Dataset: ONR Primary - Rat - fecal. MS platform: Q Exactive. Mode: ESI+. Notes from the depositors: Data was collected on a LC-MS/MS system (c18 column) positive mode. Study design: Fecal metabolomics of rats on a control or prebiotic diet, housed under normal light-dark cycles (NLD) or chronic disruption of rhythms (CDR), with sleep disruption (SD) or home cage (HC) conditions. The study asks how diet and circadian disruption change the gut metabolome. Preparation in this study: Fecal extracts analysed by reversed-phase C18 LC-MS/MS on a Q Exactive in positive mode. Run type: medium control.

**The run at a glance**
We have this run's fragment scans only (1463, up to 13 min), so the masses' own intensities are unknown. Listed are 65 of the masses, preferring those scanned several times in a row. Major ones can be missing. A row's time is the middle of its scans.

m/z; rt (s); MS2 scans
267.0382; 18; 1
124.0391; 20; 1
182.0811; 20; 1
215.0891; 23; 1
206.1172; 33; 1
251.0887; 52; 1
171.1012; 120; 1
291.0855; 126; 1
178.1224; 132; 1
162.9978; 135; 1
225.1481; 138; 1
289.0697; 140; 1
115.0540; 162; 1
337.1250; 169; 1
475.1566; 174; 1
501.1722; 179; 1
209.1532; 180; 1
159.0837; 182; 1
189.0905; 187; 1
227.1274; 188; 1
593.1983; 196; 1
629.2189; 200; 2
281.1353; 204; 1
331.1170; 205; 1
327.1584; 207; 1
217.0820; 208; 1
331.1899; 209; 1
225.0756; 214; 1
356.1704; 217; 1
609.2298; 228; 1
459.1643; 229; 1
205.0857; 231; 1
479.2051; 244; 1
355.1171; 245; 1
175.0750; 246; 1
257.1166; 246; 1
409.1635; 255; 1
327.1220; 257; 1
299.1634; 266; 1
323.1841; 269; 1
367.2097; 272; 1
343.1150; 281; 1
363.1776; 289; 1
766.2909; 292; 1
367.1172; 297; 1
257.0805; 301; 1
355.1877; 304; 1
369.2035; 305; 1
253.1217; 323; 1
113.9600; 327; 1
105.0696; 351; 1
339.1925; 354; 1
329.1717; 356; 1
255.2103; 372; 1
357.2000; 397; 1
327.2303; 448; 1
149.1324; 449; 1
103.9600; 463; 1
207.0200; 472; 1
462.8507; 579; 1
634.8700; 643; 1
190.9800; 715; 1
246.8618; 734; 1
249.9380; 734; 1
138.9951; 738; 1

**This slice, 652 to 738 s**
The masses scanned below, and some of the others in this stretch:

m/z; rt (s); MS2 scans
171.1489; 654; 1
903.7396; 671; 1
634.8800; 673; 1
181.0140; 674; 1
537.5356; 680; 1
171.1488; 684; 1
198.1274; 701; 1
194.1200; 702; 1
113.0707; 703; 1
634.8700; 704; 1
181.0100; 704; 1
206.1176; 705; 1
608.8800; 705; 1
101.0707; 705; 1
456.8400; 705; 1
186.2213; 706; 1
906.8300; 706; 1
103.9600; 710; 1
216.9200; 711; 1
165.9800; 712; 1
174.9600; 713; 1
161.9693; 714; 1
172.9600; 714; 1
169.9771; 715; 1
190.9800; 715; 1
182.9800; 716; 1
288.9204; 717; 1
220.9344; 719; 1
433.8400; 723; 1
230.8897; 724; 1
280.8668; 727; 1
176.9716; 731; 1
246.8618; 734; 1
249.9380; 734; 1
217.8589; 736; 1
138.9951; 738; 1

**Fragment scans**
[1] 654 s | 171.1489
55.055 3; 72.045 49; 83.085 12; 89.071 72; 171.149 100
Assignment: Fragment formulas: 89.071 C3H9N2O+, 83.085 C6H11+, 72.045 C3H6NO+. Likely formula C9H18N2O ([M+H]+, ion C9H19N2O+). (p = 0.90).
Structure candidates for C9H18N2O [M+H]+, most likely first:
3-Cyclohexyl-1,1-dimethylurea, CN(C)C(=O)NC1CCCCC1 (0.28)
something else (0.72)

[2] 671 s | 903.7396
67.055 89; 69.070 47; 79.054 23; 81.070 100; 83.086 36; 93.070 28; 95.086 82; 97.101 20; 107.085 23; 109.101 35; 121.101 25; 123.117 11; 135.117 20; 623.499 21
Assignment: Likely formula C57H100O6 ([M+Na]+, ion C57H100NaO6+). (p = 0.90) Likely class: Glycerolipids.

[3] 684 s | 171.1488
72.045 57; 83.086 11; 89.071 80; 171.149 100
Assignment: Assigned product ions: 89.071 C3H9N2O+, 83.086 C6H11+, 72.045 C3H6NO+. Likely formula C9H18N2O ([M+H]+, ion C9H19N2O+). (p = 0.91).
Structure candidates for C9H18N2O [M+H]+, most likely first:
3-Cyclohexyl-1,1-dimethylurea, CN(C)C(=O)NC1CCCCC1 (0.28)
something else (0.72)

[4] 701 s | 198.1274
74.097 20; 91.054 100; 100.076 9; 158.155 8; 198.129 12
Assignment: The ion is C14H16N+. (p = 1.00) Likely class: Benzene and substituted derivatives.

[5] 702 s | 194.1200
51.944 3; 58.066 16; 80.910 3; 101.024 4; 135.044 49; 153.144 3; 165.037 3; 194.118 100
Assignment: Low-mass fragments fit 58.066 C3H8N+. No confident formula. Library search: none.

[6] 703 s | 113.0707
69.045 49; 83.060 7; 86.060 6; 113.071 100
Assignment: Precursor loses HCN to 86.060, CH2O to 83.060. Fragments: 83.060 C4H7N2+, 69.045 C3H5N2+. Tentatively OCCn1ccnc1 (C5H8N2O, [M+H]+). (p = 0.58). Likely class: Azoles.
Structure candidates for C5H8N2O [M+H]+, most likely first:
OCCn1ccnc1 (0.58)
something else (0.42)

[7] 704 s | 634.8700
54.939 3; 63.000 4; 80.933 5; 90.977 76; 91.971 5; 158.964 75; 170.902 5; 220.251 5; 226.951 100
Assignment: Reads as inorganic or metal-containing ion. (p = 0.80)

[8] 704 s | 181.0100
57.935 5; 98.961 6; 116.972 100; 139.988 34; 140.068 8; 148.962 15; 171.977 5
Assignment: Reads as inorganic or metal-containing ion. (p = 0.80)

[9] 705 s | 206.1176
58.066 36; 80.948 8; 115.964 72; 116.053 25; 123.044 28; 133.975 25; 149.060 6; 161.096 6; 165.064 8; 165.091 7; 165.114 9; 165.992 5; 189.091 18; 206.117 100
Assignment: Precursor loses NH3 to 189.091. The ion is C12H16NO2+. This scan alone may not settle the call.

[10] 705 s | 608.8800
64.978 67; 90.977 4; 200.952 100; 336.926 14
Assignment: Reads as inorganic or metal-containing ion. (p = 0.80)

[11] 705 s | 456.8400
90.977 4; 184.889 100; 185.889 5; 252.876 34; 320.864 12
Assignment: Reads as inorganic or metal-containing ion. (p = 0.80)

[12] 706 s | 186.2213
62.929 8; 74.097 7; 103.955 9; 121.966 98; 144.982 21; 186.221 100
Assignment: Ion formula probably C12H28N+. Much of the strong signal is not assigned to this ion.

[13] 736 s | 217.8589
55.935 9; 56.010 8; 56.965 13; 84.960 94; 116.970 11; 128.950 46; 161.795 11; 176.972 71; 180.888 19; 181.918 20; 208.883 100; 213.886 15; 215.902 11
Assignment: Reads as inorganic or metal-containing ion. (p = 0.65)

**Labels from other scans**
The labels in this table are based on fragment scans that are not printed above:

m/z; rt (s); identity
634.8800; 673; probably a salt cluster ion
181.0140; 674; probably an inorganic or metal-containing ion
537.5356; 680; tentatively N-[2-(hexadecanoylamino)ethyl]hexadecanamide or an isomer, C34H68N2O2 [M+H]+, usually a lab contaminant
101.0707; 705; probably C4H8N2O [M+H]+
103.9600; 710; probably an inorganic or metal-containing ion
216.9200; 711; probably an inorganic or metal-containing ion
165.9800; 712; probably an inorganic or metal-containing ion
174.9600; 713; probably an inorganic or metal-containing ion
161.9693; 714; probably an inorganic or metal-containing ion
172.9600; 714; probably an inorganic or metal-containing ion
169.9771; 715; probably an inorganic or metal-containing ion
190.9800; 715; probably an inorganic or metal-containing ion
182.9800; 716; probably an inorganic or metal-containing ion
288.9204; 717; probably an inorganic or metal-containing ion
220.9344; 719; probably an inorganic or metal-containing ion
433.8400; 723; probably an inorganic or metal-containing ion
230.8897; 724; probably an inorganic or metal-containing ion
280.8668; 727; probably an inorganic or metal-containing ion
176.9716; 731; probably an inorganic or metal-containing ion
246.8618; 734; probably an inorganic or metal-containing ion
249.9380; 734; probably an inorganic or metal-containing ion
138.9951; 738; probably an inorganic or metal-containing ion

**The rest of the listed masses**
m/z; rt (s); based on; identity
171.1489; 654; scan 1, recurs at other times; probably C9H18N2O [M+H]+ (perhaps background, or a peak's tail)
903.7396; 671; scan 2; probably C57H100O6 [M+Na]+
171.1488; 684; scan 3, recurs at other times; probably C9H18N2O [M+H]+ (perhaps background, or a peak's tail)
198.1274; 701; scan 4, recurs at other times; C14H16N+ (perhaps background, or a peak's tail)
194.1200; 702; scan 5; no label
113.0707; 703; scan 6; tentatively OCCn1ccnc1, C5H8N2O [M+H]+
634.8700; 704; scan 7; probably an inorganic or metal-containing ion
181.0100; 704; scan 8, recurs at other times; probably an inorganic or metal-containing ion (perhaps background, or a peak's tail)
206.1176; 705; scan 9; probably C12H16NO2+
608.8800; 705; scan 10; probably an inorganic or metal-containing ion
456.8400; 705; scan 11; probably an inorganic or metal-containing ion
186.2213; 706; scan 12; tentatively C12H28N+ (the spectrum may be mixed)
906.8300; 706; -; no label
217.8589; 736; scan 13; probably an inorganic or metal-containing ion